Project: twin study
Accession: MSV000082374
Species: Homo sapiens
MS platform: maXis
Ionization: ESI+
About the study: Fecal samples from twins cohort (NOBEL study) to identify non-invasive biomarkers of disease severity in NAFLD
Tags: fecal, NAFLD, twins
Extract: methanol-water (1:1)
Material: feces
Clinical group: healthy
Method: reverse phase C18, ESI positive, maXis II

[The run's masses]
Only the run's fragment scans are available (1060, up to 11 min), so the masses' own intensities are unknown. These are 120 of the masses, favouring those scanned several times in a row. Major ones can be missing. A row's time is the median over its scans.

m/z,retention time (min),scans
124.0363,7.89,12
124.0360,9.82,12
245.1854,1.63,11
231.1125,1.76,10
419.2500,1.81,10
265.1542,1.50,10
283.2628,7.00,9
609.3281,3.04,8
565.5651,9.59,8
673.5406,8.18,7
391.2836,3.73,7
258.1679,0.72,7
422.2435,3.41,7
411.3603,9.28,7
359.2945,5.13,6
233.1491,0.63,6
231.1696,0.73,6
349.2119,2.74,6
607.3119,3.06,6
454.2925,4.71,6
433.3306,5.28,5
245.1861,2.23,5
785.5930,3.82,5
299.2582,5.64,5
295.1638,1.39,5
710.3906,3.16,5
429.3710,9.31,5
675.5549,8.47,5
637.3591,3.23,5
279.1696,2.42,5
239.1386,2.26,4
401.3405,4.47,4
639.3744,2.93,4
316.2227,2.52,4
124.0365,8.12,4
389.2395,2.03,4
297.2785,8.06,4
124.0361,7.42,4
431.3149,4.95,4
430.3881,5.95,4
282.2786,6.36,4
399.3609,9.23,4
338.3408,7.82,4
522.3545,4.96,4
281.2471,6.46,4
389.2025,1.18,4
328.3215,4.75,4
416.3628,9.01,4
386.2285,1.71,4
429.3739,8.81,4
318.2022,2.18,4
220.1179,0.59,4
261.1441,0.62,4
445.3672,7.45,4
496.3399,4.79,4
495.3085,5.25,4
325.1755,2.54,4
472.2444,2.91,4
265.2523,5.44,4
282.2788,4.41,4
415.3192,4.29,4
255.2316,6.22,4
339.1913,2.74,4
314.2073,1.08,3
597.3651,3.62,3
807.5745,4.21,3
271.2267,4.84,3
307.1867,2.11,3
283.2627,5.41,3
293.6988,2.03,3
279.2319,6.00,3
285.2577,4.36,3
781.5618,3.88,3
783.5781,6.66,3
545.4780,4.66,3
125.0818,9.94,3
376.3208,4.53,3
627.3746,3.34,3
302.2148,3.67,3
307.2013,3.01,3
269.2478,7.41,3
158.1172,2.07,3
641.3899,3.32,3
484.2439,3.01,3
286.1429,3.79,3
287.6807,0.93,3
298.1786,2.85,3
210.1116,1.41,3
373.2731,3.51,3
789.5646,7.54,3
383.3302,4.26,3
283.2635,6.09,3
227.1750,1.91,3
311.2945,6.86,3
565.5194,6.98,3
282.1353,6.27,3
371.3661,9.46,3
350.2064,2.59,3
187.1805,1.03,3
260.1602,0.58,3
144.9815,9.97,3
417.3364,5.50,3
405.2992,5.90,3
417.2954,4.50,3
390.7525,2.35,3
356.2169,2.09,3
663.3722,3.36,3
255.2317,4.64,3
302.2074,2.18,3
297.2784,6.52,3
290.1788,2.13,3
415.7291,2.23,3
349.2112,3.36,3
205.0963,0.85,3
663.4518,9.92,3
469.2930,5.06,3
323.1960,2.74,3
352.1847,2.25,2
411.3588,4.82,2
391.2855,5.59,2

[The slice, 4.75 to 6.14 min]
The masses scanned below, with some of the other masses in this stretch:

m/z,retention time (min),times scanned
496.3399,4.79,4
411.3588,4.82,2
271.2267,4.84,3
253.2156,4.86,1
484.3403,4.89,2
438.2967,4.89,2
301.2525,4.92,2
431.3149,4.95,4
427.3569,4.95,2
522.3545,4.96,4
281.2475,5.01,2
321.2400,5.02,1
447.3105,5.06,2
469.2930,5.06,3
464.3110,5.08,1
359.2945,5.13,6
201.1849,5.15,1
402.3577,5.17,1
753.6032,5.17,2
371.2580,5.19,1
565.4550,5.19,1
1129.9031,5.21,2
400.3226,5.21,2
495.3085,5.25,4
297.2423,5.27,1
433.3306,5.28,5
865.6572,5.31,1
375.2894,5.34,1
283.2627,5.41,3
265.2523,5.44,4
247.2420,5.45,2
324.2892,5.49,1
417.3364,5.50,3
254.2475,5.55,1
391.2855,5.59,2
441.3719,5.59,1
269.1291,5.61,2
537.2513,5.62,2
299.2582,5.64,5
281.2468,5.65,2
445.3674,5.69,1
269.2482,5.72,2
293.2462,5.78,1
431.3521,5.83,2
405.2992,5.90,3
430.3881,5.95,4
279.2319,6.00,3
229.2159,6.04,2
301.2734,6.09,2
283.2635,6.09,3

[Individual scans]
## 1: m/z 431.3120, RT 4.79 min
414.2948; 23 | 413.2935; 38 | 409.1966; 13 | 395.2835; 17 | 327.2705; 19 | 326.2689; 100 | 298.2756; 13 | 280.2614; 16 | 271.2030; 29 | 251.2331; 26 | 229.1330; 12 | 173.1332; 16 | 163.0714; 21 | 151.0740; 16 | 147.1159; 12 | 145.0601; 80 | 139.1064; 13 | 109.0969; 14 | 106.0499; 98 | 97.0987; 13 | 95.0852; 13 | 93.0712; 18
Low-mass fragments fit 147.1159 C11H15+, 145.0601 C5H9N2O3+, 106.0499 C3H8NO3+, 95.0852 C7H11+.

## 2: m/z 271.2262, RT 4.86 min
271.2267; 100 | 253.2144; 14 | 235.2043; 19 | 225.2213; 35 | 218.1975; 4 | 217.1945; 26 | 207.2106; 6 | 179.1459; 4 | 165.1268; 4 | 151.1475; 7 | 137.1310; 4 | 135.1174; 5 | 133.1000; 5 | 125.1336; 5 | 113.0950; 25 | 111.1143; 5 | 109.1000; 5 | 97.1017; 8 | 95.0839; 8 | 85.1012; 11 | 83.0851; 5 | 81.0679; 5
Ion formula C16H31O3+; adduct and structure open.
Assigned peaks: 271.2267 = precursor | 253.2144 = C16H29O2+ (H2O lost) | 235.2043 = C16H27O+ (2 H2O lost) | 225.2213 = C15H29O+ (CH2O2 lost) | 217.1945 = C16H25+ (3 H2O lost) | 207.2106 = C15H27+ (CH2O2 + H2O lost) | 151.1475 = C11H19+ | 137.1310 = C10H17+ | 133.1000 = C10H13+ | 113.0950 = C7H13O+ | 109.1000 = C8H13+ | 97.1017 = C7H13+ | 85.1012 = C6H13+ | 83.0851 = C6H11+

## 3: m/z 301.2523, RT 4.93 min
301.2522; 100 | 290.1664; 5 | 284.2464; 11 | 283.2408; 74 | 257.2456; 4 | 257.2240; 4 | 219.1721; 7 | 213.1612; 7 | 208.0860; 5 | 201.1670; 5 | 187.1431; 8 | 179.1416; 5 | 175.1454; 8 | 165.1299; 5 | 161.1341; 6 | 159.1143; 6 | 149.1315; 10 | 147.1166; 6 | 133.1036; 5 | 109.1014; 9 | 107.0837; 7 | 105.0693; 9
Ion formula C21H33O+; adduct and structure open.
Possible structures (probability): 25% 3alpha-hydroxy-5alpha-pregnan-20-one, CC(=O)C1CCC2C3CCC4CC(O)CCC4(C)C3CCC12C as [M+H-H2O]+ | 16% C=CC1CCC2C3CC=C4CC(O)CCC4(C)C3CCC12C as [M+H]+ | 15% 5alpha-Pregn-2-en-20-one, CC(=O)C1CCC2C3CCC4CC=CCC4(C)C3CCC12C as [M+H]+ | 44% none of these
Assigned peaks: 301.2522 = precursor | 283.2408 = C21H31+ (H2O lost) | 257.2240 = C19H29+ (C2H4O lost) | 219.1721 = C15H23O+ (C6H10 lost) | 179.1416 = C12H19O+ | 149.1315 = C11H17+ | 147.1166 = C11H15+ | 109.1014 = C8H13+ | 105.0693 = C8H9+

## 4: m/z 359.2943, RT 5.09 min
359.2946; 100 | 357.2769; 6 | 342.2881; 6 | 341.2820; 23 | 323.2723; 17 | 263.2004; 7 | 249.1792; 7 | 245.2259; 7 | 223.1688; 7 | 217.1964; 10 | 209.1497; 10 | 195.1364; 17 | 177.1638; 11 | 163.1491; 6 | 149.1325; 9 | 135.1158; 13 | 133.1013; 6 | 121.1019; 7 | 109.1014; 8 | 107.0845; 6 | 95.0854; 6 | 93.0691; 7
Ion formula C24H39O2+; adduct and structure open.
Assigned peaks: 359.2946 = precursor | 341.2820 = C24H37O+ (H2O lost) | 323.2723 = C24H35+ (2 H2O lost) | 263.2004 = C17H27O2+ (C7H12 lost) | 245.2259 = C18H29+ | 223.1688 = C14H23O2+ | 195.1364 = C12H19O2+ | 177.1638 = C13H21+ | 149.1325 = C11H17+ | 135.1158 = C10H15+ | 133.1013 = C10H13+ | 109.1014 = C8H13+ | 107.0845 = C8H11+ | 95.0854 = C7H11+ | 93.0691 = C7H9+

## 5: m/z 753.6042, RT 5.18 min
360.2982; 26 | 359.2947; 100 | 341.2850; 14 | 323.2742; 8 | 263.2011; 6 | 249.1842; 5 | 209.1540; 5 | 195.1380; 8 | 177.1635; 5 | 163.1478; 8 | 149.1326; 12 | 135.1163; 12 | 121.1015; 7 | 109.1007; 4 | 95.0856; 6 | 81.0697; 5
Ion formula C48H81O6+; adduct and structure open. Class: Steroids and steroid derivatives.
Assigned peaks: 359.2947 = C24H39O2+ | 249.1842 = C16H25O2+ | 209.1540 = C13H21O2+ | 195.1380 = C12H19O2+ | 177.1635 = C13H21+ | 163.1478 = C12H19+ | 149.1326 = C11H17+ | 135.1163 = C10H15+ | 121.1015 = C9H13+ | 109.1007 = C8H13+ | 95.0856 = C7H11+ | 81.0697 = C6H9+

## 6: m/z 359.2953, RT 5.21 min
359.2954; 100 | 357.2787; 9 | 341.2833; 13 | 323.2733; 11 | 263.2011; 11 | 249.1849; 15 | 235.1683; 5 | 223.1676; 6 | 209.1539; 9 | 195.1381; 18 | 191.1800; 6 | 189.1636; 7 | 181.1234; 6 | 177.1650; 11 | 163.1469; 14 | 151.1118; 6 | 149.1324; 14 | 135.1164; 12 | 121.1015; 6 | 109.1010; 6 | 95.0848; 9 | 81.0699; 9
Ion formula C24H39O2+; adduct and structure open. Class: Steroids and steroid derivatives.
Assigned peaks: 359.2954 = precursor | 341.2833 = C24H37O+ (H2O lost) | 323.2733 = C24H35+ (2 H2O lost) | 249.1849 = C16H25O2+ | 235.1683 = C15H23O2+ | 223.1676 = C14H23O2+ | 209.1539 = C13H21O2+ | 195.1381 = C12H19O2+ | 189.1636 = C14H21+ | 163.1469 = C12H19+ | 151.1118 = C10H15O+ | 149.1324 = C11H17+ | 135.1164 = C10H15+ | 121.1015 = C9H13+ | 109.1010 = C8H13+ | 95.0848 = C7H11+ | 81.0699 = C6H9+

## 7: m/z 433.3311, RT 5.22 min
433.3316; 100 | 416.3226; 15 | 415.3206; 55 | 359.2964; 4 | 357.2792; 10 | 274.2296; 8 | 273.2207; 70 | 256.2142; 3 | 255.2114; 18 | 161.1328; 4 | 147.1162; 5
Likely formula C27H44O4 ([M+H]+, ion C27H45O4+).
Assigned peaks: 433.3316 = precursor | 415.3206 = C27H43O3+ (H2O lost) | 357.2792 = C24H37O2+ (C3H8O2 lost) | 274.2296 = C19H30O+• | 273.2207 = C19H29O+ | 161.1328 = C12H17+ | 147.1162 = C11H15+

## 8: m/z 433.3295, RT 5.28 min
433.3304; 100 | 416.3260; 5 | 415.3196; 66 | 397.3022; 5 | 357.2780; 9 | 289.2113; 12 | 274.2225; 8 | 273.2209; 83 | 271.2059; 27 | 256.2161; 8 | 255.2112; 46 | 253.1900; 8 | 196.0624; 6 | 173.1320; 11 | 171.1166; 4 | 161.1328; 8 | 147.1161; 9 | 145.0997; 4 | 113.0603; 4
Ion formula C27H45O4+; adduct and structure open.
Assigned peaks: 433.3304 = precursor | 415.3196 = C27H43O3+ (H2O lost) | 357.2780 = C24H37O2+ (C3H8O2 lost) | 273.2209 = C19H29O+ | 271.2059 = C19H27O+ | 255.2112 = C19H27+ | 173.1320 = C13H17+ | 171.1166 = C13H15+ | 147.1161 = C11H15+ | 145.0997 = C11H13+

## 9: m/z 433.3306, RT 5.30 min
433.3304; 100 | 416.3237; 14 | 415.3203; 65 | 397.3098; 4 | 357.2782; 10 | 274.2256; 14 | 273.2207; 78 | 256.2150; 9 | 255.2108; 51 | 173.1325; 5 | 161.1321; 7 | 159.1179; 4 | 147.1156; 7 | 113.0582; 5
Ion formula C27H45O4+; adduct and structure open.
Assigned peaks: 433.3304 = precursor | 415.3203 = C27H43O3+ (H2O lost) | 397.3098 = C27H41O2+ (2 H2O lost) | 357.2782 = C24H37O2+ (C3H8O2 lost) | 273.2207 = C19H29O+ | 255.2108 = C19H27+ | 173.1325 = C13H17+ | 161.1321 = C12H17+ | 147.1156 = C11H15+ | 113.0582 = C6H9O2+

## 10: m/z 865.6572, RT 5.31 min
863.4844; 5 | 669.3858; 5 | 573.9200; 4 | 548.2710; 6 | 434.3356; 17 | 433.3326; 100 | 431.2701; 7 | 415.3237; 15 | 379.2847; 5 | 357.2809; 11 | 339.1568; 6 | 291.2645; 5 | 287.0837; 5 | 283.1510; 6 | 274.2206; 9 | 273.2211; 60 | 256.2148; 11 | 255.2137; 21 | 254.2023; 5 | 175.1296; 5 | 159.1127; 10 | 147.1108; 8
Comes out with scan 7, and together they fit one molecule, C27H44O4, as [M+H]+ there and [2M+H]+ here. That would make the ion C54H89O8+.

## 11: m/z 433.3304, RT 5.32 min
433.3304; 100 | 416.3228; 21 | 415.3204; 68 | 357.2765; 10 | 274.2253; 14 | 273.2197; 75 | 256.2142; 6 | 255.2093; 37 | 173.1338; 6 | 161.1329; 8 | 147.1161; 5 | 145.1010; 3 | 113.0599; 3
Likely formula C27H44O4 ([M+H]+, ion C27H45O4+).
Assigned peaks: 433.3304 = precursor | 415.3204 = C27H43O3+ (H2O lost) | 357.2765 = C24H37O2+ (C3H8O2 lost) | 273.2197 = C19H29O+ | 255.2093 = C19H27+ | 147.1161 = C11H15+ | 145.1010 = C11H13+ | 113.0599 = C6H9O2+

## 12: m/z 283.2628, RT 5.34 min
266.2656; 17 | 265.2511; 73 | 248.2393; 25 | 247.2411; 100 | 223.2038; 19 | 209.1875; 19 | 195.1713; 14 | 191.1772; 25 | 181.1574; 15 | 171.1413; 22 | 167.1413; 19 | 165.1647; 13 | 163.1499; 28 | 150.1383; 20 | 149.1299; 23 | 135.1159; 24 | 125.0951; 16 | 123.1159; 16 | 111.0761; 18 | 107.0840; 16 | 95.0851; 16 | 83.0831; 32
Ion formula C18H35O2+; adduct and structure open.
Assigned peaks: 265.2511 = C18H33O+ (H2O lost) | 247.2411 = C18H31+ (2 H2O lost) | 223.2038 = C15H27O+ (C3H8O lost) | 181.1574 = C12H21O+ | 167.1413 = C11H19O+ | 135.1159 = C10H15+ | 125.0951 = C8H13O+ | 123.1159 = C9H15+ | 95.0851 = C7H11+

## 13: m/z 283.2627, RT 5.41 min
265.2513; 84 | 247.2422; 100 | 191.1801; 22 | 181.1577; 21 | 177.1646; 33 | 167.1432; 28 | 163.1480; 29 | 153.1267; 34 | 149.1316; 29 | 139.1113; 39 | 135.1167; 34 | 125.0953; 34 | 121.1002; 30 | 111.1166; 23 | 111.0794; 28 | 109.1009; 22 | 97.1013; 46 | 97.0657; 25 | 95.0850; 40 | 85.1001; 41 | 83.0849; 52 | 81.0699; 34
Ion formula C18H35O2+; adduct and structure open.
Assigned peaks: 265.2513 = C18H33O+ (H2O lost) | 247.2422 = C18H31+ (2 H2O lost) | 181.1577 = C12H21O+ | 167.1432 = C11H19O+ | 153.1267 = C10H17O+ | 149.1316 = C11H17+ | 139.1113 = C9H15O+ | 135.1167 = C10H15+ | 125.0953 = C8H13O+ | 121.1002 = C9H13+ | 111.1166 = C8H15+ | 111.0794 = C7H11O+ | 109.1009 = C8H13+ | 97.1013 = C7H13+ | 95.0850 = C7H11+ | 85.1001 = C6H13+ | 83.0849 = C6H11+ | 81.0699 = C6H9+

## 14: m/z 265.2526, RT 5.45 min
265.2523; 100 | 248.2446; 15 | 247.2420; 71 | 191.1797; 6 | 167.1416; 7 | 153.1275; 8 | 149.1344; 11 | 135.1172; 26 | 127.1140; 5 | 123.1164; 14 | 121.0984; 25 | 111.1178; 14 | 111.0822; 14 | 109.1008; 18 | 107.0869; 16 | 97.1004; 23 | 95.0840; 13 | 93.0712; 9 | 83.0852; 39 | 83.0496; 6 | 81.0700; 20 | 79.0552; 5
Ion formula C18H33O+; adduct and structure open.
Assigned peaks: 265.2523 = precursor | 247.2420 = C18H31+ (H2O lost) | 191.1797 = C14H23+ (C4H10O lost) | 167.1416 = C11H19O+ (C7H14 lost) | 153.1275 = C10H17O+ | 135.1172 = C10H15+ | 123.1164 = C9H15+ | 109.1008 = C8H13+ | 97.1004 = C7H13+ | 83.0852 = C6H11+ | 83.0496 = C5H7O+ | 81.0700 = C6H9+

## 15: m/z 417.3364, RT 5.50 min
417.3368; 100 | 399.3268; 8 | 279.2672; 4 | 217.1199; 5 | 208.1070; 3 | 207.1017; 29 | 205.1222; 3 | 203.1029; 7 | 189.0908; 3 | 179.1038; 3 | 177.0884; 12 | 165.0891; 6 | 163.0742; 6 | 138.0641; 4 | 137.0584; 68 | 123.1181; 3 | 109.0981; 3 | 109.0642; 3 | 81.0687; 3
Ion formula C27H45O3+; adduct and structure open.
Assigned peaks: 417.3368 = precursor | 279.2672 = C19H35O+ | 207.1017 = C12H15O3+ | 205.1222 = C13H17O2+ | 189.0908 = C12H13O2+ | 163.0742 = C10H11O2+ | 137.0584 = C8H9O2+ | 109.0642 = C7H9O+ | 81.0687 = C6H9+

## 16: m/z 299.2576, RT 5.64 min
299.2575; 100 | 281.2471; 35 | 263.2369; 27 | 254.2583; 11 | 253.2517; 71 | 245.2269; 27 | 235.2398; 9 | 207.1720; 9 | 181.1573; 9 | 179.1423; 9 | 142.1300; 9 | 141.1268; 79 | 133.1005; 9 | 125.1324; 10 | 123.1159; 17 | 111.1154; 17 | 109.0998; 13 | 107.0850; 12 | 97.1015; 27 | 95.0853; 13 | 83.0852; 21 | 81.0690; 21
Ion formula C18H35O3+; adduct and structure open. Class: Fatty Acyls.
Assigned peaks: 299.2575 = precursor | 281.2471 = C18H33O2+ (H2O lost) | 263.2369 = C18H31O+ (2 H2O lost) | 253.2517 = C17H33O+ (CH2O2 lost) | 245.2269 = C18H29+ (3 H2O lost) | 235.2398 = C17H31+ (CH2O2 + H2O lost) | 181.1573 = C12H21O+ | 141.1268 = C9H17O+ | 133.1005 = C10H13+ | 125.1324 = C9H17+ | 123.1159 = C9H15+ | 111.1154 = C8H15+ | 109.0998 = C8H13+ | 107.0850 = C8H11+ | 97.1015 = C7H13+ | 95.0853 = C7H11+ | 83.0852 = C6H11+ | 81.0690 = C6H9+

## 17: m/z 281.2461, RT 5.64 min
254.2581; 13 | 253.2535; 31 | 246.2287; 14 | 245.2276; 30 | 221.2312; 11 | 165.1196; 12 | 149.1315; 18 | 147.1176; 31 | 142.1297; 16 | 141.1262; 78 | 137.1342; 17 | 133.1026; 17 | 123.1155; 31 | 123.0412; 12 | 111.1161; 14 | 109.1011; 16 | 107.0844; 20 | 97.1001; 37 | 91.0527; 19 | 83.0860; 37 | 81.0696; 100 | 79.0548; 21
Ion formula C18H33O2+; adduct and structure open.
Assigned peaks: 149.1315 = C11H17+ | 141.1262 = C9H17O+ | 123.1155 = C9H15+ | 111.1161 = C8H15+ | 109.1011 = C8H13+ | 107.0844 = C8H11+ | 97.1001 = C7H13+ | 83.0860 = C6H11+ | 81.0696 = C6H9+ | 79.0548 = C6H7+

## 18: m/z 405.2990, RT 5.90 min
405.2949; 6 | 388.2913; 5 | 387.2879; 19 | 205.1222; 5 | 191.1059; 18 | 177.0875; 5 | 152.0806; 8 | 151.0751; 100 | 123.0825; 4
[M+H]+ of C25H40O4; probably 11'-Carboxy-gamma-chromanol, Cc1c(O)cc2c(c1C)OC(C)(CCCC(C)CCCC(C)CCC(=O)O)CC2 or a near isomer. Class: Prenol lipids.
Assigned peaks: 405.2949 = precursor | 387.2879 = C25H39O3+ (H2O lost) | 205.1222 = C13H17O2+ | 191.1059 = C12H15O2+ | 151.0751 = C9H11O2+

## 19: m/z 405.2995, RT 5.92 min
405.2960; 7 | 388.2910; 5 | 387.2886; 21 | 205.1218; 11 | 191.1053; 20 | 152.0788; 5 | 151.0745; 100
Ion formula C25H41O4+; adduct and structure open. Class: Prenol lipids.
Assigned peaks: 405.2960 = precursor | 387.2886 = C25H39O3+ (H2O lost) | 205.1218 = C13H17O2+ | 191.1053 = C12H15O2+ | 151.0745 = C9H11O2+

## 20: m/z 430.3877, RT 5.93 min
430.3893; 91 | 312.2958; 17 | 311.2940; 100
Ion formula C25H52NO4+; adduct and structure open. This scan alone may not settle the call.
Possible structures for C25H52NO4 [M]+ (probability): 35% bis(2-hydroxyethyl)-methyl-(2-octadecanoyloxyethyl)azanium, CCCCCCCCCCCCCCCCCC(=O)OCC[N+](C)(CCO)CCO | 65% none of these
Assigned peaks: 430.3893 = precursor | 311.2940 = C20H39O2+

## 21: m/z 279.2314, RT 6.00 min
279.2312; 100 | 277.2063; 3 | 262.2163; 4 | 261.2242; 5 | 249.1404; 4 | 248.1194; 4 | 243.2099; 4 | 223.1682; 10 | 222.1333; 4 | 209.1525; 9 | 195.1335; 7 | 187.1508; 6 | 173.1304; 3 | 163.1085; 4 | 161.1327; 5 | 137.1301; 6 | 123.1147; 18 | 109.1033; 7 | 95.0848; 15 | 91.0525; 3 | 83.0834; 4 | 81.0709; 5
Ion formula C18H31O2+; adduct and structure open.

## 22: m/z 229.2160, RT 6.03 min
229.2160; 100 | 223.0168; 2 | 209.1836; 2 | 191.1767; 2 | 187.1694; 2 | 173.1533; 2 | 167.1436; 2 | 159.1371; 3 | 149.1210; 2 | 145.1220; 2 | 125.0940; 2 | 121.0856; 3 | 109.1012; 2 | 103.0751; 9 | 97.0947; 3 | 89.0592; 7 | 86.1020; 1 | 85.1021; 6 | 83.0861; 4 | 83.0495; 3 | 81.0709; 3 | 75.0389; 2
Ion formula C14H29O2+; adduct and structure open.

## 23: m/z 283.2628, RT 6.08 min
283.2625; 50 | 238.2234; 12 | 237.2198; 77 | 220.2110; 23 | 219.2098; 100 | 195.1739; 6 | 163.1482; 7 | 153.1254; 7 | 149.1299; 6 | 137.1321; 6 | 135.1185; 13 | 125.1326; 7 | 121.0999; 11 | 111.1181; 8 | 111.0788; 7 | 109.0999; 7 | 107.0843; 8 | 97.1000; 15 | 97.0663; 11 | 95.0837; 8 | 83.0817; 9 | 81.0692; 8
Likely formula C18H34O2 ([M+H]+, ion C18H35O2+). Class: Fatty Acyls.
Assigned peaks: 283.2625 = precursor | 237.2198 = C16H29O+ (C2H6O lost) | 219.2098 = C16H27+ | 195.1739 = C13H23O+ (C5H12O lost) | 137.1321 = C10H17+ | 125.1326 = C9H17+ | 121.0999 = C9H13+ | 109.0999 = C8H13+ | 107.0843 = C8H11+ | 97.1000 = C7H13+ | 81.0692 = C6H9+

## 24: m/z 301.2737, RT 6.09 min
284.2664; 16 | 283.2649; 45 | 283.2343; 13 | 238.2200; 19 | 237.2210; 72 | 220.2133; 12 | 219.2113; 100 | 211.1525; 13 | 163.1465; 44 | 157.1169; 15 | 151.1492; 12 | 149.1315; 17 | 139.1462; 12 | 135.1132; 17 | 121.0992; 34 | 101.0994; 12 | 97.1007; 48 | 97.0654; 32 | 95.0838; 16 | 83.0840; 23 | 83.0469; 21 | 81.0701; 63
Ion formula C18H37O3+; adduct and structure open.

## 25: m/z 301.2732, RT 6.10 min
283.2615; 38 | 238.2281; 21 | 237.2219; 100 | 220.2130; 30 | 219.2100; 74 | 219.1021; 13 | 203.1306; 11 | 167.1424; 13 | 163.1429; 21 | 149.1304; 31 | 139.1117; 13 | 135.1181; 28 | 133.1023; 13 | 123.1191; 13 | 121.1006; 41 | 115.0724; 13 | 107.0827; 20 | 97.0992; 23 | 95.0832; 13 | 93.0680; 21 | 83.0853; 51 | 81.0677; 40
Ion formula C18H37O3+; adduct and structure open. Another ion of the same compound would help confirm this.

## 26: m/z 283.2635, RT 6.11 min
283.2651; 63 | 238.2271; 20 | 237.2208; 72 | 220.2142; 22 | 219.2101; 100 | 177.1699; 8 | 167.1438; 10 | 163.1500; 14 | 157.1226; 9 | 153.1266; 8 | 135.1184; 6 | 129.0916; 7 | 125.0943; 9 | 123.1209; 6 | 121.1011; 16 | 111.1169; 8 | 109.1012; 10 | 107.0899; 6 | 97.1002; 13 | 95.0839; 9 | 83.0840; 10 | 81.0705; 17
Neutral losses: C2H6O to 237.2208. Ranked ion formulas (unconfirmed): C18H35O2+, score 0.62. Top candidate: [M+H]+ of C18H34O2. If C18H35O2+: assigned product ions: 237.2208 C16H29O+, 219.2101 C16H27+, 157.1226 C9H17O2+, 153.1266 C10H17O+, 121.1011 C9H13+, 111.1169 C8H15+, 109.1012 C8H13+, 97.1002 C7H13+, 81.0705 C6H9+.

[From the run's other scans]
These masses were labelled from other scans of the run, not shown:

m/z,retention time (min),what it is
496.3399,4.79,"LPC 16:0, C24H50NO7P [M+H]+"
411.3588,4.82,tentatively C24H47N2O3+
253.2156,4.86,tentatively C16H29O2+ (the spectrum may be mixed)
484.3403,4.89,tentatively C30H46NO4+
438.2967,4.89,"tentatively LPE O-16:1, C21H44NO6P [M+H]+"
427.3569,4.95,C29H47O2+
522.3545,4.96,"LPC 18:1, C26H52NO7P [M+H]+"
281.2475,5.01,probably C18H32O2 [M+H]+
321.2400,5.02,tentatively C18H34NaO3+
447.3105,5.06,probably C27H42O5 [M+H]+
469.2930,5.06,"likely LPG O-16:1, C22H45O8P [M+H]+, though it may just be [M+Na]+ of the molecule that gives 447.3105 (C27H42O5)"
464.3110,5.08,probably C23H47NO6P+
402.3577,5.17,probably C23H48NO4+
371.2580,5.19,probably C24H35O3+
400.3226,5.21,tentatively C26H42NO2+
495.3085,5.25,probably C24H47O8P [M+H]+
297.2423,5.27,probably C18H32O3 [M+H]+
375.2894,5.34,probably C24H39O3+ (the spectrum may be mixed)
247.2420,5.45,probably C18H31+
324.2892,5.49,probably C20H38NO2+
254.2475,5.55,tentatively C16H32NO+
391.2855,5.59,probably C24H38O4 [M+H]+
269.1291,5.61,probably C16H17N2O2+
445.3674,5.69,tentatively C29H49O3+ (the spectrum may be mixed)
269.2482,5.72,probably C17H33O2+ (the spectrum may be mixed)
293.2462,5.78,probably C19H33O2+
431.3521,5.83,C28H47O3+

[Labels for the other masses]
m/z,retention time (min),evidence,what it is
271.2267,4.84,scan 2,C16H31O3+
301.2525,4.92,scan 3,C21H33O+
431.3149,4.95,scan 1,no label
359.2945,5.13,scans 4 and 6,C24H39O2+
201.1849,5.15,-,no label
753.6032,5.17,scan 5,C48H81O6+
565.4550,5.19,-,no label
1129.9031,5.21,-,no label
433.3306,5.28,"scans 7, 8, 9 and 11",probably C27H44O4 [M+H]+
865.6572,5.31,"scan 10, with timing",probably [2M+H]+ of the molecule that gives 433.3306 (C27H44O4)
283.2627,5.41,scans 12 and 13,C18H35O2+
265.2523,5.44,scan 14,C18H33O+
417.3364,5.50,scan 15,C27H45O3+
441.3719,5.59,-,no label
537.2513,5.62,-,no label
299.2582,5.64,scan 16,C18H35O3+
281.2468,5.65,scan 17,C18H33O2+
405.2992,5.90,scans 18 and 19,"likely 11'-Carboxy-gamma-chromanol or an isomer, C25H40O4 [M+H]+"
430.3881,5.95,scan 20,probably C25H52NO4+
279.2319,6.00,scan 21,probably C18H31O2+
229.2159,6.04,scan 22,probably C14H29O2+
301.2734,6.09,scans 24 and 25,probably C18H37O3+
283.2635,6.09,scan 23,probably C18H34O2 [M+H]+

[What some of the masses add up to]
- At 5.28 min, 2 masses probably come from one molecule, C27H44O4: 433.3306 [M+H]+ and 865.6572 [2M+H]+.